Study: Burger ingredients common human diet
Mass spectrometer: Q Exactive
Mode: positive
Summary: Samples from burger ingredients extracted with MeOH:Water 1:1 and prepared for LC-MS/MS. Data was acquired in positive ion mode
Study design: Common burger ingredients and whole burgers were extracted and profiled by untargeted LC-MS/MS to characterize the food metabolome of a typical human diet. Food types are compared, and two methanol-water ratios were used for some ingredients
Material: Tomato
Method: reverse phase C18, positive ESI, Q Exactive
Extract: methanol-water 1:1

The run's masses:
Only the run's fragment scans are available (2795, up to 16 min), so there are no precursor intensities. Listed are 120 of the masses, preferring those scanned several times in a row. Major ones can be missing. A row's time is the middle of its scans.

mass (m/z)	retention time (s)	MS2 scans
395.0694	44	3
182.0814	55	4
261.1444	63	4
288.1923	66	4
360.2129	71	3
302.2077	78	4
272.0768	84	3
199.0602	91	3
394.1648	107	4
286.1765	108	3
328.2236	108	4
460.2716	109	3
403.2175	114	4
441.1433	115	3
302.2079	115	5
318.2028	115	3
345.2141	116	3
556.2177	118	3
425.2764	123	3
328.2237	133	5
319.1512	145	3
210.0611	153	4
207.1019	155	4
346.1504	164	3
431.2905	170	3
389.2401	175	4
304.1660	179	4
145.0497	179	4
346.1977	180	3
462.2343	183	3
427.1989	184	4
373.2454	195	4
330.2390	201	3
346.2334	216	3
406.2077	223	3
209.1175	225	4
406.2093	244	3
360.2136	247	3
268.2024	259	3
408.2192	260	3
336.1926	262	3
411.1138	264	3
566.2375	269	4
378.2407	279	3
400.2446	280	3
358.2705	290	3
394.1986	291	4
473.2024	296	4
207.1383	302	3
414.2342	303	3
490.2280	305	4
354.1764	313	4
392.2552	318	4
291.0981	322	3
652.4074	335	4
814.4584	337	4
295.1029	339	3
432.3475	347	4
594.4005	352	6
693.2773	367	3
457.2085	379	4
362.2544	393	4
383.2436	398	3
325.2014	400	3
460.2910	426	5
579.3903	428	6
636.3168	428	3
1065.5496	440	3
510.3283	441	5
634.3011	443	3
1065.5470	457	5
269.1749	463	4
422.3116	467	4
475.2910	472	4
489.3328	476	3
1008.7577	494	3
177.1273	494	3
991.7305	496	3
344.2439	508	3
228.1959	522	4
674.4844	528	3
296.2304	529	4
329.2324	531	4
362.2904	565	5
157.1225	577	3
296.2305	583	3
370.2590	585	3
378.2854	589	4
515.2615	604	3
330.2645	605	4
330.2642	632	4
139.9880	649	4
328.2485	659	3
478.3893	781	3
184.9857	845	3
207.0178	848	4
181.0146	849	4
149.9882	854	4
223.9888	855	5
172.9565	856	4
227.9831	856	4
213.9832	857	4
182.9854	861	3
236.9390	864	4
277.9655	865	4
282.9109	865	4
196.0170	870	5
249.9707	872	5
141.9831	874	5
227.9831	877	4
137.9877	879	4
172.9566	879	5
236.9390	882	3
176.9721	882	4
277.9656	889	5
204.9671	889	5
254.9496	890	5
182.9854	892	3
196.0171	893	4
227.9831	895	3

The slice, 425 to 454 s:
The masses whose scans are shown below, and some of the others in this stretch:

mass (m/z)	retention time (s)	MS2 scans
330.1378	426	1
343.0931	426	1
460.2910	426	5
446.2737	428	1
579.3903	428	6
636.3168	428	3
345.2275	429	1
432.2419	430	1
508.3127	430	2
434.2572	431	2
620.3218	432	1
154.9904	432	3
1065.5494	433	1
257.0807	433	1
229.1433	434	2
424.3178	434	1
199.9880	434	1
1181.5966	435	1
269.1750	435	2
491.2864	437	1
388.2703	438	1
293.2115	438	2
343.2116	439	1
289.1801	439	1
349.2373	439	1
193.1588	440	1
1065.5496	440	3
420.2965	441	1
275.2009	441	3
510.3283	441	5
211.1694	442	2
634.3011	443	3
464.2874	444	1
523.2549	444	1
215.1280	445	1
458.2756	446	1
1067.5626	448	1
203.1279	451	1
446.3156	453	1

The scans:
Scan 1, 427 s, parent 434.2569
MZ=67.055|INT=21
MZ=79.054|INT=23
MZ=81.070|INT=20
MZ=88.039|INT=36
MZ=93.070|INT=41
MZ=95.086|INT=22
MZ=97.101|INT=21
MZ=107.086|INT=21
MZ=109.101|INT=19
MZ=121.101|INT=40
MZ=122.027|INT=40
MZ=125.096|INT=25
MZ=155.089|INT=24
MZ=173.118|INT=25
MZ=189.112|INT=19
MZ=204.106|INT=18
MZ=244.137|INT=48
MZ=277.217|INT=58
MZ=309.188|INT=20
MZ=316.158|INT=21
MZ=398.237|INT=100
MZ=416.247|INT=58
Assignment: C21H40NO6S+; most likely C21H39NO6S as [M+H]+. No structure assigned.
Peaks: 67.055 = C5H7+ | 79.054 = C6H7+ | 81.070 = C6H9+ | 88.039 = C3H6NO2+ | 93.070 = C7H9+ | 95.086 = C7H11+ | 97.101 = C7H13+ | 107.086 = C8H11+ | 109.101 = C8H13+ | 121.101 = C9H13+ | 122.027 = C3H8NO2S+ | 125.096 = C8H13O+ | 155.089 = C9H15S+ | 173.118 = C9H17O3+ | 189.112 = C9H17O4+ | 204.106 = C9H18NO2S+ | 244.137 = C12H22NO2S+ | 277.217 = C18H29O2+ | 309.188 = C18H29O2S+ | 316.158 = C15H26NO4S+ | 398.237 = C21H36NO4S+ (loss of 2 H2O) | 416.247 = C21H38NO5S+ (loss of H2O)

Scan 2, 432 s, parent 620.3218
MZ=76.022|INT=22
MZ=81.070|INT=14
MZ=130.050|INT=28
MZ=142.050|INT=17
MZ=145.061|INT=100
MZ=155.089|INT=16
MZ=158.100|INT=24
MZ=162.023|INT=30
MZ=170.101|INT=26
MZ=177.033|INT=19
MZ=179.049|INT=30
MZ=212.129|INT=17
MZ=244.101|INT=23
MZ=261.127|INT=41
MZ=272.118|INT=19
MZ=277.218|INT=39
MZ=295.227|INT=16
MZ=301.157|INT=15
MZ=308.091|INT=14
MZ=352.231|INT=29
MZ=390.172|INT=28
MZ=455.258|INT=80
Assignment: Low-mass fragments fit 145.061 C5H9N2O3+, 142.050 C6H8NO3+, 130.050 C5H8NO3+, 81.070 C6H9+.

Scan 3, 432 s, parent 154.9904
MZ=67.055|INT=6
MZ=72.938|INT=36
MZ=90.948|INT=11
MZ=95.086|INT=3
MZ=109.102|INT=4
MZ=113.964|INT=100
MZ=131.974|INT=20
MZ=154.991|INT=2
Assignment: Reads as inorganic or metal-containing ion.

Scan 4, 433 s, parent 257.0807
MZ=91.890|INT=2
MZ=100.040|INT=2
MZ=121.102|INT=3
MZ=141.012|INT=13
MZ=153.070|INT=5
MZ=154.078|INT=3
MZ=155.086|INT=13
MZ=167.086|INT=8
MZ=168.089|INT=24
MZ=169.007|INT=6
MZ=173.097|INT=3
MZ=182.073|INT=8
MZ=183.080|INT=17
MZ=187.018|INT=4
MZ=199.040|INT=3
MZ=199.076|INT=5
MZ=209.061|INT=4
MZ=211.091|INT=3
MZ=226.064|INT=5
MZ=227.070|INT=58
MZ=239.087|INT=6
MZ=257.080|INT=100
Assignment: Mass differences fit CH2O to 227.070, C2H2O3 to 183.080. Low-mass fragments fit 155.086 C12H11+.

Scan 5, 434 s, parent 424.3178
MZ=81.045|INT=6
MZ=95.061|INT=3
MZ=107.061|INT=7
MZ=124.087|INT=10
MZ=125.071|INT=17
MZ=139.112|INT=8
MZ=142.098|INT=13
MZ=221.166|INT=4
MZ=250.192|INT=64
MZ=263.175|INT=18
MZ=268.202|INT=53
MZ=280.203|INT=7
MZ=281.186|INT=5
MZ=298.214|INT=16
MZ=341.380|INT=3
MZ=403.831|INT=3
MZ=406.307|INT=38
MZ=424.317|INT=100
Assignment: Ion formula probably C23H42N3O4+.
Peaks: 81.045 = C4H5N2+ | 95.061 = C5H7N2+ | 107.061 = C6H7N2+ | 124.087 = C6H10N3+ | 125.071 = C6H9N2O+ | 139.112 = C9H15O+ | 142.098 = C6H12N3O+ | 221.166 = C13H21N2O+ | 250.192 = C14H24N3O+ | 263.175 = C15H23N2O2+ | 268.202 = C14H26N3O2+ | 280.203 = C15H26N3O2+ | 281.186 = C15H25N2O3+ | 298.214 = C15H28N3O3+ | 406.307 = C23H40N3O3+ (loss of H2O) | 424.317 = precursor

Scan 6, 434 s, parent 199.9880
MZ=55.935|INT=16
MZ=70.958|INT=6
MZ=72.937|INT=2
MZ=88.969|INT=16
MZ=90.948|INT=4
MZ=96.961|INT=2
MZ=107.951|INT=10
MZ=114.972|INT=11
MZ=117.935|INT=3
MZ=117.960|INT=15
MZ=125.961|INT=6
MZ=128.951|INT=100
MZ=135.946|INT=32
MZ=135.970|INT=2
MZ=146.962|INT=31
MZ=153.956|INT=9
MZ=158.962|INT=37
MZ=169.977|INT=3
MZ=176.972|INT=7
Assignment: Reads as inorganic or metal-containing ion.

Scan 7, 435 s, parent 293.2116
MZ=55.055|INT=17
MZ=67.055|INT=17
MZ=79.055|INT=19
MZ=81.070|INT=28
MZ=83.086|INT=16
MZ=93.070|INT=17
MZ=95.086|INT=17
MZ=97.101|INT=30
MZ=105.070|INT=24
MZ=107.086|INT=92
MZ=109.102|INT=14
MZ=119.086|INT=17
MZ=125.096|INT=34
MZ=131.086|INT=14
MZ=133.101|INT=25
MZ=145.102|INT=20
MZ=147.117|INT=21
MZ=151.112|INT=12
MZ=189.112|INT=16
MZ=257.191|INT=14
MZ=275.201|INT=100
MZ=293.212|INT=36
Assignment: The ion is C18H29O3+.
Peaks: 55.055 = C4H7+ | 67.055 = C5H7+ | 79.055 = C6H7+ | 81.070 = C6H9+ | 83.086 = C6H11+ | 93.070 = C7H9+ | 95.086 = C7H11+ | 97.101 = C7H13+ | 105.070 = C8H9+ | 107.086 = C8H11+ | 109.102 = C8H13+ | 119.086 = C9H11+ | 125.096 = C8H13O+ | 131.086 = C10H11+ | 133.101 = C10H13+ | 145.102 = C11H13+ | 147.117 = C11H15+ | 151.112 = C10H15O+ | 257.191 = C18H25O+ (loss of 2 H2O) | 275.201 = C18H27O2+ (loss of H2O) | 293.212 = precursor

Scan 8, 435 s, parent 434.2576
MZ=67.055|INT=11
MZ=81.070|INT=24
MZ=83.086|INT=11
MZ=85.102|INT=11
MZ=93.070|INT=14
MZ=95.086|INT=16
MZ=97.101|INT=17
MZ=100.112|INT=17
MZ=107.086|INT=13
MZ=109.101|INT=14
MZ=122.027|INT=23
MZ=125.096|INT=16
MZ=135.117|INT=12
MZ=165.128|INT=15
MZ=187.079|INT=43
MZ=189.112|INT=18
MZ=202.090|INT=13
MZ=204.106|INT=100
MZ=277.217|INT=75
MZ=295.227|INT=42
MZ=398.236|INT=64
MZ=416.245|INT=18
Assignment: C21H40NO6S+; most likely C21H39NO6S as [M+H]+. No structure assigned.
Peaks: 67.055 = C5H7+ | 81.070 = C6H9+ | 83.086 = C6H11+ | 85.102 = C6H13+ | 93.070 = C7H9+ | 95.086 = C7H11+ | 97.101 = C7H13+ | 100.112 = C6H14N+ | 107.086 = C8H11+ | 109.101 = C8H13+ | 122.027 = C3H8NO2S+ | 125.096 = C8H13O+ | 135.117 = C10H15+ | 165.128 = C11H17O+ | 187.079 = C9H15O2S+ | 189.112 = C9H17O4+ | 202.090 = C9H16NO2S+ | 204.106 = C9H18NO2S+ | 277.217 = C18H29O2+ | 295.227 = C18H31O3+ | 398.236 = C21H36NO4S+ (loss of 2 H2O)

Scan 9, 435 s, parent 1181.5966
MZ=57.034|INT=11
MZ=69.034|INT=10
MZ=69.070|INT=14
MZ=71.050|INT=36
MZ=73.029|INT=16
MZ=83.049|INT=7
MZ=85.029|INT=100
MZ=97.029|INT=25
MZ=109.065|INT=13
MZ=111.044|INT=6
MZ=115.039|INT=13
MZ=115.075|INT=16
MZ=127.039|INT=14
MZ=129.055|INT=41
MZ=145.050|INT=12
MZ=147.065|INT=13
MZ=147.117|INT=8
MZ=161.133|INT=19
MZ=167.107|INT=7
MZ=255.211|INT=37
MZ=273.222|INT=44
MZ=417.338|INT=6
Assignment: Tentatively CC1CCC2(OC1)OC1CC3C4CCC5CC(OC6OC(CO)C(OC7OC(CO)C(O)C(OC8OCC(O)C(O)C8O)C7OC7OC(CO)C(O)C(O)C7O)C(O)C6OC6OC(C)C(O)C(O)C6O)CCC5(C)C4CCC3(C)C1C2C or a related isomer (C56H92O26, [M+H]+). Class: Steroids and steroid derivatives.
Peaks: 57.034 = C3H5O+ | 69.034 = C4H5O+ | 69.070 = C5H9+ | 71.050 = C4H7O+ | 73.029 = C3H5O2+ | 83.049 = C5H7O+ | 85.029 = C4H5O2+ | 97.029 = C5H5O2+ | 109.065 = C7H9O+ | 111.044 = C6H7O2+ | 115.039 = C5H7O3+ | 115.075 = C6H11O2+ | 127.039 = C6H7O3+ | 129.055 = C6H9O3+ | 145.050 = C6H9O4+ | 147.065 = C6H11O4+ | 147.117 = C11H15+ | 161.133 = C12H17+ | 167.107 = C10H15O2+ | 255.211 = C19H27+ | 273.222 = C19H29O+ | 417.338 = C27H45O3+

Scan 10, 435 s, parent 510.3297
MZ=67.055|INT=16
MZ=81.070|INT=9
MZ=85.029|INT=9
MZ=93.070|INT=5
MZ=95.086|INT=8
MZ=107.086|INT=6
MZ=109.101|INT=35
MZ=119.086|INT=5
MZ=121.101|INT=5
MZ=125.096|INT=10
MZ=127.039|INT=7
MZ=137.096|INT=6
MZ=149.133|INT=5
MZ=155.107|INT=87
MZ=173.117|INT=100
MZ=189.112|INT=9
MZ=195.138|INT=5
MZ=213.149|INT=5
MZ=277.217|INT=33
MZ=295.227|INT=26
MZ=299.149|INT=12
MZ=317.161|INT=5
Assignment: C24H48NO10+; most likely C24H44O10 as [M+NH4]+. No structure assigned.
Peaks: 67.055 = C5H7+ | 81.070 = C6H9+ | 85.029 = C4H5O2+ | 93.070 = C7H9+ | 95.086 = C7H11+ | 107.086 = C8H11+ | 109.101 = C8H13+ | 119.086 = C9H11+ | 121.101 = C9H13+ | 125.096 = C8H13O+ | 127.039 = C6H7O3+ | 137.096 = C9H13O+ | 149.133 = C11H17+ | 155.107 = C9H15O2+ | 173.117 = C9H17O3+ | 189.112 = C9H17O4+ | 195.138 = C12H19O2+ | 213.149 = C12H21O3+ | 277.217 = C18H29O2+

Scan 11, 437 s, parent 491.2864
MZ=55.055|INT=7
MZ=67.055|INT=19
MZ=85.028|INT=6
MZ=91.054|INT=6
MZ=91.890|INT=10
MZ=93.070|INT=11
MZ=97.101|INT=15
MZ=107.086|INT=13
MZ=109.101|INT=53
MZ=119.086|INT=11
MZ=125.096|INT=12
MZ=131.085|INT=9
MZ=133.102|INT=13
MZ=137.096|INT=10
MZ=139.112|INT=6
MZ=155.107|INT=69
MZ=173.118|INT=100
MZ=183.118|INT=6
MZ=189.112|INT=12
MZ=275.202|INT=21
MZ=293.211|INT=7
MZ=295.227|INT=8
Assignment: Ion formula probably C24H43O10+. Another ion of the same compound would help confirm this.
Peaks: 55.055 = C4H7+ | 67.055 = C5H7+ | 85.028 = C4H5O2+ | 91.054 = C7H7+ | 93.070 = C7H9+ | 97.101 = C7H13+ | 107.086 = C8H11+ | 109.101 = C8H13+ | 119.086 = C9H11+ | 125.096 = C8H13O+ | 131.085 = C10H11+ | 133.102 = C10H13+ | 137.096 = C9H13O+ | 139.112 = C9H15O+ | 155.107 = C9H15O2+ | 173.118 = C9H17O3+ | 189.112 = C9H17O4+ | 293.211 = C18H29O3+ | 295.227 = C18H31O3+

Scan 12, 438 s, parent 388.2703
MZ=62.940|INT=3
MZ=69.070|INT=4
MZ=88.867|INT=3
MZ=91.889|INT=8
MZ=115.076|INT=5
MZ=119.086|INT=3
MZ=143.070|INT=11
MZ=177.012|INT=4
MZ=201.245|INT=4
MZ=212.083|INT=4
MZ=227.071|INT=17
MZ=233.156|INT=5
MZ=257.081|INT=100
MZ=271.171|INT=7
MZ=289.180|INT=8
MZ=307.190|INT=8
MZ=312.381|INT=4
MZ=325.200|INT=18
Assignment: Low-mass fragments fit 143.070 C7H11O3+, 115.076 C6H11O2+.

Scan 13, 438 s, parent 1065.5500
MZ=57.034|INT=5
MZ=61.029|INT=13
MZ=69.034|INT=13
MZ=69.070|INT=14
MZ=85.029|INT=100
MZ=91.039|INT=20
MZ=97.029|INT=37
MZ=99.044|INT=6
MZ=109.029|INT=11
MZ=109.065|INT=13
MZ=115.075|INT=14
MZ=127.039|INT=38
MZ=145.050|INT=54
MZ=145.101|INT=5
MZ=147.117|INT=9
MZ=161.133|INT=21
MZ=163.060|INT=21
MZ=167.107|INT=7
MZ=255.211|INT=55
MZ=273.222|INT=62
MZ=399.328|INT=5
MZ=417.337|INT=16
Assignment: Level 3: related to the [M+H]+ ion of Shatavarin I, CC(CCC1(O)OC2CC3C4CCC5CC(OC6OC(CO)C(OC7OC(C)C(O)C(O)C7O)C(O)C6OC6OC(CO)C(O)C(O)C6O)CCC5(C)C4CCC3(C)C2C1C)COC1OC(CO)C(O)C(O)C1O, with -H2 (-2.0157 Da). Likely C51H84O23, observed as [M+H]+. The scaffold is a hypothesis.
Peaks: 85.029 = C4H5O2+ | 91.039 = C3H7O3+ | 97.029 = C5H5O2+ | 99.044 = C5H7O2+ | 109.029 = C6H5O2+ | 109.065 = C7H9O+ | 115.075 = C6H11O2+ | 127.039 = C6H7O3+ | 145.050 = C6H9O4+ | 145.101 = C11H13+ | 147.117 = C11H15+ | 161.133 = C12H17+ | 163.060 = C6H11O5+ | 167.107 = C10H15O2+ | 255.211 = C19H27+ | 273.222 = C19H29O+ | 399.328 = C27H43O2+ | 417.337 = C27H45O3+

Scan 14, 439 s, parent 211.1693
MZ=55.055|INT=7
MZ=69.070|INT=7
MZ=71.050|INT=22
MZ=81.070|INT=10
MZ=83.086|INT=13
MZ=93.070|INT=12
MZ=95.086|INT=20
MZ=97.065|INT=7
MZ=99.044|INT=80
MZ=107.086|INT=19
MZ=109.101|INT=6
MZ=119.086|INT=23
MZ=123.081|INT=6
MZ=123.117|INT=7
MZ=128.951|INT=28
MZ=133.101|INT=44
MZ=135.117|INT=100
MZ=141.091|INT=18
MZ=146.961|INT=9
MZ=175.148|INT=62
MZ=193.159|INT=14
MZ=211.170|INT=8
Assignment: C13H23O2+; most likely C13H22O2 as [M+H]+. No structure assigned.
Peaks: 55.055 = C4H7+ | 69.070 = C5H9+ | 71.050 = C4H7O+ | 81.070 = C6H9+ | 83.086 = C6H11+ | 93.070 = C7H9+ | 95.086 = C7H11+ | 97.065 = C6H9O+ | 99.044 = C5H7O2+ | 107.086 = C8H11+ | 109.101 = C8H13+ | 123.081 = C8H11O+ (loss of C5H12O) | 123.117 = C9H15+ (loss of C4H8O2) | 133.101 = C10H13+ | 135.117 = C10H15+ (loss of C3H8O2) | 141.091 = C8H13O2+ (loss of C5H10) | 175.148 = C13H19+ (loss of 2 H2O) | 193.159 = C13H21O+ (loss of H2O) | 211.170 = precursor

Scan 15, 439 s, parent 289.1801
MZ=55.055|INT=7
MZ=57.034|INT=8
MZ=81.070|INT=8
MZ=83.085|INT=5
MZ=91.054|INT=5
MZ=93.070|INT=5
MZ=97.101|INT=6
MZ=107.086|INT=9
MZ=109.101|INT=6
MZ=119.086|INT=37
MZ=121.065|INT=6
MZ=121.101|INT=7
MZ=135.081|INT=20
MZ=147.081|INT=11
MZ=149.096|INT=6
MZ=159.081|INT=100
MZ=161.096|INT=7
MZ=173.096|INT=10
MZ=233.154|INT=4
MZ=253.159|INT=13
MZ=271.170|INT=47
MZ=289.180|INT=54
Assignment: The ion is C18H25O3+.
Peaks: 55.055 = C4H7+ | 57.034 = C3H5O+ | 81.070 = C6H9+ | 83.085 = C6H11+ | 91.054 = C7H7+ | 93.070 = C7H9+ | 97.101 = C7H13+ | 107.086 = C8H11+ | 109.101 = C8H13+ | 119.086 = C9H11+ | 121.065 = C8H9O+ | 121.101 = C9H13+ | 135.081 = C9H11O+ | 147.081 = C10H11O+ | 149.096 = C10H13O+ | 159.081 = C11H11O+ | 161.096 = C11H13O+ | 173.096 = C12H13O+ | 233.154 = C15H21O2+ (loss of C3H4O) | 253.159 = C18H21O+ (loss of 2 H2O) | 271.170 = C18H23O2+ (loss of H2O) | 289.180 = precursor

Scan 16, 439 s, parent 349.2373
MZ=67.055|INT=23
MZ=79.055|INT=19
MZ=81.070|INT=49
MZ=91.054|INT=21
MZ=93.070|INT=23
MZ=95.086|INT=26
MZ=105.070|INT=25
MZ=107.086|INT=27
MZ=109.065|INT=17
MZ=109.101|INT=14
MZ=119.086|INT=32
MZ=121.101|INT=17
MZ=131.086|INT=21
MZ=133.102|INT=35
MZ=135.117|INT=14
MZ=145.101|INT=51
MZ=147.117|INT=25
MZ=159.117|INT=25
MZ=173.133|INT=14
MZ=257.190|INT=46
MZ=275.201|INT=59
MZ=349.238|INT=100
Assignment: The ion is C21H33O4+.
Peaks: 67.055 = C5H7+ | 79.055 = C6H7+ | 81.070 = C6H9+ | 91.054 = C7H7+ | 93.070 = C7H9+ | 95.086 = C7H11+ | 105.070 = C8H9+ | 107.086 = C8H11+ | 109.065 = C7H9O+ | 109.101 = C8H13+ | 119.086 = C9H11+ | 121.101 = C9H13+ | 131.086 = C10H11+ | 133.102 = C10H13+ | 135.117 = C10H15+ | 145.101 = C11H13+ | 147.117 = C11H15+ | 159.117 = C12H15+ | 173.133 = C13H17+ | 257.190 = C18H25O+ (loss of C3H8O3) | 275.201 = C18H27O2+ (loss of C3H6O2) | 349.238 = precursor

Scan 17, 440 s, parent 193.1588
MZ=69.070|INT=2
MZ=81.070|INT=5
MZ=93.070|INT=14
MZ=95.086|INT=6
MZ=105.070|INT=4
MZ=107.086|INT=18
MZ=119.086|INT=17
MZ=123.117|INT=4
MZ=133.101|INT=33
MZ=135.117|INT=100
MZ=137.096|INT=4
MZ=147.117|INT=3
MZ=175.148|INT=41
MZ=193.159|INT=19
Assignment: Appears at about the same time as scan 14, and the two masses fit one molecule, C13H22O2, as [M+H]+ there and [M+H-H2O]+ here. So this ion is probably C13H21O+.
Chance of each structure for C13H20O [M+H]+: Ionone, CC(=O)C=CC1C(C)=CCCC1(C)C 0.10 | 1-(3-methyl-6-prop-1-en-2-ylcyclohex-2-en-1-yl)propan-2-one, C=C(C)C1CCC(C)=CC1CC(C)=O 0.05 | pseudoionone, CC(=O)C=CC=C(C)CCC=C(C)C 0.04 | not listed 0.81
Peaks: 81.070 = C6H9+ | 93.070 = C7H9+ | 95.086 = C7H11+ (loss of C6H10O) | 105.070 = C8H9+ (loss of C5H12O) | 107.086 = C8H11+ (loss of C5H10O) | 119.086 = C9H11+ (loss of C4H10O) | 123.117 = C9H15+ (loss of C4H6O) | 133.101 = C10H13+ (loss of C3H8O) | 135.117 = C10H15+ (loss of C3H6O) | 175.148 = C13H19+ (loss of H2O) | 193.159 = precursor

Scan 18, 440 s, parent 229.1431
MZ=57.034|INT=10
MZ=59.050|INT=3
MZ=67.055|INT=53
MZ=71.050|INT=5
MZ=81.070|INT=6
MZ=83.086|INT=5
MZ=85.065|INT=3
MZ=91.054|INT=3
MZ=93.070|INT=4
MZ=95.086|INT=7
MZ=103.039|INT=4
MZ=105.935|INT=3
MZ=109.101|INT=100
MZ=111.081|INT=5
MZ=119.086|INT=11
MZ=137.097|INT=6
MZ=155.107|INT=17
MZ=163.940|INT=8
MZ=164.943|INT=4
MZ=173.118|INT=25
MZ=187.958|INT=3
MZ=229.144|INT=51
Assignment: C12H21O4+; most likely C12H20O4 as [M+H]+. No structure assigned.
Peaks: 57.034 = C3H5O+ | 67.055 = C5H7+ | 71.050 = C4H7O+ | 81.070 = C6H9+ | 83.086 = C6H11+ | 93.070 = C7H9+ | 95.086 = C7H11+ | 103.039 = C4H7O3+ | 109.101 = C8H13+ | 111.081 = C7H11O+ | 119.086 = C9H11+ | 137.097 = C9H13O+ (loss of C3H8O3) | 155.107 = C9H15O2+ (loss of C3H6O2) | 173.118 = C9H17O3+ (loss of C3H4O) | 229.144 = precursor

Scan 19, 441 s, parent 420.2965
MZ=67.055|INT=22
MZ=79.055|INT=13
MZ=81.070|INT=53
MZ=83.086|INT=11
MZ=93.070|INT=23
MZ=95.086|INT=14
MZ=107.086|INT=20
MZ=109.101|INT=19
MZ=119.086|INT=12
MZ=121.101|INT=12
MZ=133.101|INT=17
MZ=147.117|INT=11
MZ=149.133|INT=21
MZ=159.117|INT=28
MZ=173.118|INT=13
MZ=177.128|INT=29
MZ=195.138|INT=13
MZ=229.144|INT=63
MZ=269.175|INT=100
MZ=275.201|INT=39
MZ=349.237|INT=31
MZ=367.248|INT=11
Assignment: C21H42NO7+; most likely C21H38O7 as [M+NH4]+. No structure assigned.
Peaks: 67.055 = C5H7+ | 79.055 = C6H7+ | 81.070 = C6H9+ | 83.086 = C6H11+ | 93.070 = C7H9+ | 95.086 = C7H11+ | 107.086 = C8H11+ | 109.101 = C8H13+ | 119.086 = C9H11+ | 121.101 = C9H13+ | 133.101 = C10H13+ | 147.117 = C11H15+ | 149.133 = C11H17+ | 159.117 = C12H15+ | 173.118 = C9H17O3+ | 177.128 = C12H17O+ | 195.138 = C12H19O2+ | 229.144 = C12H21O4+ | 275.201 = C18H27O2+ | 349.237 = C21H33O4+ | 367.248 = C21H35O5+ (loss of 2 H2O + NH3)

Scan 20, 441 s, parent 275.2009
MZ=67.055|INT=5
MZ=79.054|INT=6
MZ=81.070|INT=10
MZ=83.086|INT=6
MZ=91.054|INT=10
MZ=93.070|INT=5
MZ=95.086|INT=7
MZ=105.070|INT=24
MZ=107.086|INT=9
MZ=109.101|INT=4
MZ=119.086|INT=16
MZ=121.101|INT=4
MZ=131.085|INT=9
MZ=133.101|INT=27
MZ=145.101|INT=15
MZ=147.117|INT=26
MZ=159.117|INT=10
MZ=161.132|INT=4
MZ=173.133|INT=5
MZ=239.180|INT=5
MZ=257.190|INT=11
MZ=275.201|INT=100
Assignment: The ion is C18H27O2+. Class: Fatty Acyls.
Peaks: 67.055 = C5H7+ | 79.054 = C6H7+ | 81.070 = C6H9+ | 83.086 = C6H11+ | 91.054 = C7H7+ | 93.070 = C7H9+ | 95.086 = C7H11+ | 105.070 = C8H9+ | 107.086 = C8H11+ | 109.101 = C8H13+ | 119.086 = C9H11+ | 121.101 = C9H13+ | 131.085 = C10H11+ | 133.101 = C10H13+ | 145.101 = C11H13+ | 147.117 = C11H15+ | 159.117 = C12H15+ | 161.132 = C12H17+ | 173.133 = C13H17+ | 239.180 = C18H23+ (loss of 2 H2O) | 257.190 = C18H25O+ (loss of H2O) | 275.201 = precursor

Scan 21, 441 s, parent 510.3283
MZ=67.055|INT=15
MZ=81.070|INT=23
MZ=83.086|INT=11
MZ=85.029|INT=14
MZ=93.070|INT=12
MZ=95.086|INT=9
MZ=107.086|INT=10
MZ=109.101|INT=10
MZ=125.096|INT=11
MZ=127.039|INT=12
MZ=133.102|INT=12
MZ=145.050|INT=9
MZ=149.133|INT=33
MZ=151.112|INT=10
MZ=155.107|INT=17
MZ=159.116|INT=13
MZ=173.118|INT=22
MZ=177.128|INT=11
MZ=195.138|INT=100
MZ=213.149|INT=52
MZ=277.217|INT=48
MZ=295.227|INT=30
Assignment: C24H48NO10+; most likely C24H44O10 as [M+NH4]+. No structure assigned. Class: Fatty Acyls.
Peaks: 67.055 = C5H7+ | 81.070 = C6H9+ | 83.086 = C6H11+ | 85.029 = C4H5O2+ | 93.070 = C7H9+ | 95.086 = C7H11+ | 107.086 = C8H11+ | 109.101 = C8H13+ | 125.096 = C8H13O+ | 127.039 = C6H7O3+ | 133.102 = C10H13+ | 145.050 = C6H9O4+ | 149.133 = C11H17+ | 151.112 = C10H15O+ | 155.107 = C9H15O2+ | 159.116 = C12H15+ | 173.118 = C9H17O3+ | 177.128 = C12H17O+ | 195.138 = C12H19O2+ | 213.149 = C12H21O3+ | 277.217 = C18H29O2+

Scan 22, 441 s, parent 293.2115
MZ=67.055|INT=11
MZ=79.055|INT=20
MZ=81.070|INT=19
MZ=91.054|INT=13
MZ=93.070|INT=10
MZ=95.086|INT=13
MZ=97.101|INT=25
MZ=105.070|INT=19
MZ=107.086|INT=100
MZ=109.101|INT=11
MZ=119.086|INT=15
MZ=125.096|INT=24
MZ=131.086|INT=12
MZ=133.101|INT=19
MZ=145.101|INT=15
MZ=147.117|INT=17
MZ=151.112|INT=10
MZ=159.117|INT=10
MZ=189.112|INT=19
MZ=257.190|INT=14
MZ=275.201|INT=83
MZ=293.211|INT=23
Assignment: The ion is C18H29O3+. Class: Fatty Acyls.
Peaks: 67.055 = C5H7+ | 79.055 = C6H7+ | 81.070 = C6H9+ | 91.054 = C7H7+ | 93.070 = C7H9+ | 95.086 = C7H11+ | 97.101 = C7H13+ | 105.070 = C8H9+ | 107.086 = C8H11+ | 109.101 = C8H13+ | 119.086 = C9H11+ | 125.096 = C8H13O+ | 131.086 = C10H11+ | 133.101 = C10H13+ | 145.101 = C11H13+ | 147.117 = C11H15+ | 151.112 = C10H15O+ | 159.117 = C12H15+ | 257.190 = C18H25O+ (loss of 2 H2O) | 275.201 = C18H27O2+ (loss of H2O) | 293.211 = precursor

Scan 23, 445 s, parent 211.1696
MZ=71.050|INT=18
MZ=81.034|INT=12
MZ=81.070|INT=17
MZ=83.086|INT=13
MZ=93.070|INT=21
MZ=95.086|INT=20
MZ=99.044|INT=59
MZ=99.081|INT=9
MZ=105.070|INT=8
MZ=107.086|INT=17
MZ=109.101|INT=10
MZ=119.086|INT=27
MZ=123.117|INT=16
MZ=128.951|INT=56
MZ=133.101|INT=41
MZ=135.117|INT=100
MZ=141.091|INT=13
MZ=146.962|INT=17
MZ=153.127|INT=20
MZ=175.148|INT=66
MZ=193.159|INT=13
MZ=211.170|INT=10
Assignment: C13H23O2+; most likely C13H22O2 as [M+H]+. No structure assigned.
Peaks: 71.050 = C4H7O+ | 81.034 = C5H5O+ | 81.070 = C6H9+ | 83.086 = C6H11+ | 93.070 = C7H9+ | 95.086 = C7H11+ | 99.044 = C5H7O2+ | 99.081 = C6H11O+ | 105.070 = C8H9+ | 107.086 = C8H11+ | 109.101 = C8H13+ | 123.117 = C9H15+ (loss of C4H8O2) | 133.101 = C10H13+ | 135.117 = C10H15+ (loss of C3H8O2) | 141.091 = C8H13O2+ (loss of C5H10) | 153.127 = C10H17O+ (loss of C3H6O) | 175.148 = C13H19+ (loss of 2 H2O) | 193.159 = C13H21O+ (loss of H2O) | 211.170 = precursor

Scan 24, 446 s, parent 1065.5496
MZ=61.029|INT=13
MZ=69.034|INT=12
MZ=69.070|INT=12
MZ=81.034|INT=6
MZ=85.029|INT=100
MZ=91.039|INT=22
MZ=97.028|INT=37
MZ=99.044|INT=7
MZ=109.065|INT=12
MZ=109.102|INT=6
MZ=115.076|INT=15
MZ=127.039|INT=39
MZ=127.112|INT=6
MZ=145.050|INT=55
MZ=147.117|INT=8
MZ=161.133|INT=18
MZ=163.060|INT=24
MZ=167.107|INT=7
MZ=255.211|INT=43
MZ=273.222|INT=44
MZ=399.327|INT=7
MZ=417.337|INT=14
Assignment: Level 3: related to the [M+H]+ ion of Shatavarin I, CC(CCC1(O)OC2CC3C4CCC5CC(OC6OC(CO)C(OC7OC(C)C(O)C(O)C7O)C(O)C6OC6OC(CO)C(O)C(O)C6O)CCC5(C)C4CCC3(C)C2C1C)COC1OC(CO)C(O)C(O)C1O, with -H2 (-2.0157 Da). Formula C51H84O23, [M+H]+. The scaffold is a hypothesis.
Peaks: 81.034 = C5H5O+ | 85.029 = C4H5O2+ | 91.039 = C3H7O3+ | 97.028 = C5H5O2+ | 99.044 = C5H7O2+ | 109.065 = C7H9O+ | 109.102 = C8H13+ | 115.076 = C6H11O2+ | 127.039 = C6H7O3+ | 145.050 = C6H9O4+ | 147.117 = C11H15+ | 161.133 = C12H17+ | 163.060 = C6H11O5+ | 167.107 = C10H15O2+ | 255.211 = C19H27+ | 273.222 = C19H29O+ | 399.327 = C27H43O2+ | 417.337 = C27H45O3+

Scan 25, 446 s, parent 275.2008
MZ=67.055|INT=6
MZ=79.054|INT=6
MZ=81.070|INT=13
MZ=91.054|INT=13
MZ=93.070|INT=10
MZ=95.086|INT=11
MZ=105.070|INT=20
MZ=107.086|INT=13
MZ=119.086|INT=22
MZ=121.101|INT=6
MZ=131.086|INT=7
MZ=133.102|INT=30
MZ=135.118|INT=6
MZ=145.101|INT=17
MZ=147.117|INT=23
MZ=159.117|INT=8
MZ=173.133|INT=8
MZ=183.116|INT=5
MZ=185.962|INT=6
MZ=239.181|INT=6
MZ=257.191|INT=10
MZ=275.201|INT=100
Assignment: The ion is C18H27O2+. Class: Fatty Acyls.
Peaks: 67.055 = C5H7+ | 79.054 = C6H7+ | 81.070 = C6H9+ | 91.054 = C7H7+ | 93.070 = C7H9+ | 95.086 = C7H11+ | 105.070 = C8H9+ | 107.086 = C8H11+ | 119.086 = C9H11+ | 121.101 = C9H13+ | 131.086 = C10H11+ | 133.102 = C10H13+ | 135.118 = C10H15+ | 145.101 = C11H13+ | 147.117 = C11H15+ | 159.117 = C12H15+ | 173.133 = C13H17+ | 257.191 = C18H25O+ (loss of H2O) | 275.201 = precursor

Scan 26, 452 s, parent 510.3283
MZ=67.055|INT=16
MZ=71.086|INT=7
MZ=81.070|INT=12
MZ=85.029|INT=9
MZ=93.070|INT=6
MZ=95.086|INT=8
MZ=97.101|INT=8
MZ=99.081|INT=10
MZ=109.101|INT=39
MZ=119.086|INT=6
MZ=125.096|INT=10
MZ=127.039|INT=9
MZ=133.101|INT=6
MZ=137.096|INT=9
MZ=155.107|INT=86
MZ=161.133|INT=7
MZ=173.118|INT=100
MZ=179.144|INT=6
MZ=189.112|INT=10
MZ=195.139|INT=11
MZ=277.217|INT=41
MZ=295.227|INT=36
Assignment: C24H48NO10+; most likely C24H44O10 as [M+NH4]+. No structure assigned.
Peaks: 67.055 = C5H7+ | 71.086 = C5H11+ | 81.070 = C6H9+ | 85.029 = C4H5O2+ | 93.070 = C7H9+ | 95.086 = C7H11+ | 97.101 = C7H13+ | 99.081 = C6H11O+ | 109.101 = C8H13+ | 119.086 = C9H11+ | 125.096 = C8H13O+ | 127.039 = C6H7O3+ | 133.101 = C10H13+ | 137.096 = C9H13O+ | 155.107 = C9H15O2+ | 161.133 = C12H17+ | 173.118 = C9H17O3+ | 179.144 = C12H19O+ | 189.112 = C9H17O4+ | 195.139 = C12H19O2+ | 277.217 = C18H29O2+

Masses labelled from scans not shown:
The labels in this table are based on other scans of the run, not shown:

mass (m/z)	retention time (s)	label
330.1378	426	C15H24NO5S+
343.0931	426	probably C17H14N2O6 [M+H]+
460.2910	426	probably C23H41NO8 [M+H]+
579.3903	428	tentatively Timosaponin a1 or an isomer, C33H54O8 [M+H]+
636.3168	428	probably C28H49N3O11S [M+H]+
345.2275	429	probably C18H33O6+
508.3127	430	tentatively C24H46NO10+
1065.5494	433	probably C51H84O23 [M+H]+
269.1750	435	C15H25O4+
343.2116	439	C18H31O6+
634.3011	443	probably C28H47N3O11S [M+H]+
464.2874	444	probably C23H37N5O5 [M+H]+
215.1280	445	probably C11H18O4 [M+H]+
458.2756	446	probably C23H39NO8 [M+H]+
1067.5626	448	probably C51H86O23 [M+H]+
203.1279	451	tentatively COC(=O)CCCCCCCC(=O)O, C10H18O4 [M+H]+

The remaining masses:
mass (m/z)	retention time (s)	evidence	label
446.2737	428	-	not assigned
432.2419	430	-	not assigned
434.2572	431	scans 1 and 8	probably C21H39NO6S [M+H]+
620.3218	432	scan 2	not assigned
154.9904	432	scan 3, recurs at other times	probably an inorganic or metal-containing ion (perhaps background, or a peak's tail)
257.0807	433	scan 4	not assigned
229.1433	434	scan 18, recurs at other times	probably C12H20O4 [M+H]+ (perhaps background, or a peak's tail)
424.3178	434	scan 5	tentatively C23H42N3O4+
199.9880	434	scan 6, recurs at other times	probably an inorganic or metal-containing ion (perhaps background, or a peak's tail)
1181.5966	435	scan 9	tentatively CC1CCC2(OC1)OC1CC3C4CCC5CC(OC6OC(CO)C(OC7OC(CO)C(O)C(OC8OCC(O)C(O)C8O)C7OC7OC(CO)C(O)C(O)C7O)C(O)C6OC6OC(C)C(O)C(O)C6O)CCC5(C)C4CCC3(C)C1C2C or an isomer, C56H92O26 [M+H]+
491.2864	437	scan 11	tentatively C24H43O10+
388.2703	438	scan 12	not assigned
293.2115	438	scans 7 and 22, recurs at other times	C18H29O3+ (perhaps background, or a peak's tail)
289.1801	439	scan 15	C18H25O3+
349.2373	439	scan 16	C21H33O4+
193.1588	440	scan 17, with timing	probably [M+H-H2O]+ of the molecule that gives 211.1694 (C13H22O2)
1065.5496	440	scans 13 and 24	probably C51H84O23 [M+H]+
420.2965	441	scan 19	probably C21H38O7 [M+NH4]+
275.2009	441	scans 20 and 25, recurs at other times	C18H27O2+ (perhaps background, or a peak's tail)
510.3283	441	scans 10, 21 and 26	probably C24H44O10 [M+NH4]+
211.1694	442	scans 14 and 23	probably C13H22O2 [M+H]+
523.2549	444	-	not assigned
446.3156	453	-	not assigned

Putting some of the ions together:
- At 442 s, 2 masses probably come from one molecule, C13H22O2: 211.1694 [M+H]+ and 193.1588 [M+H-H2O]+.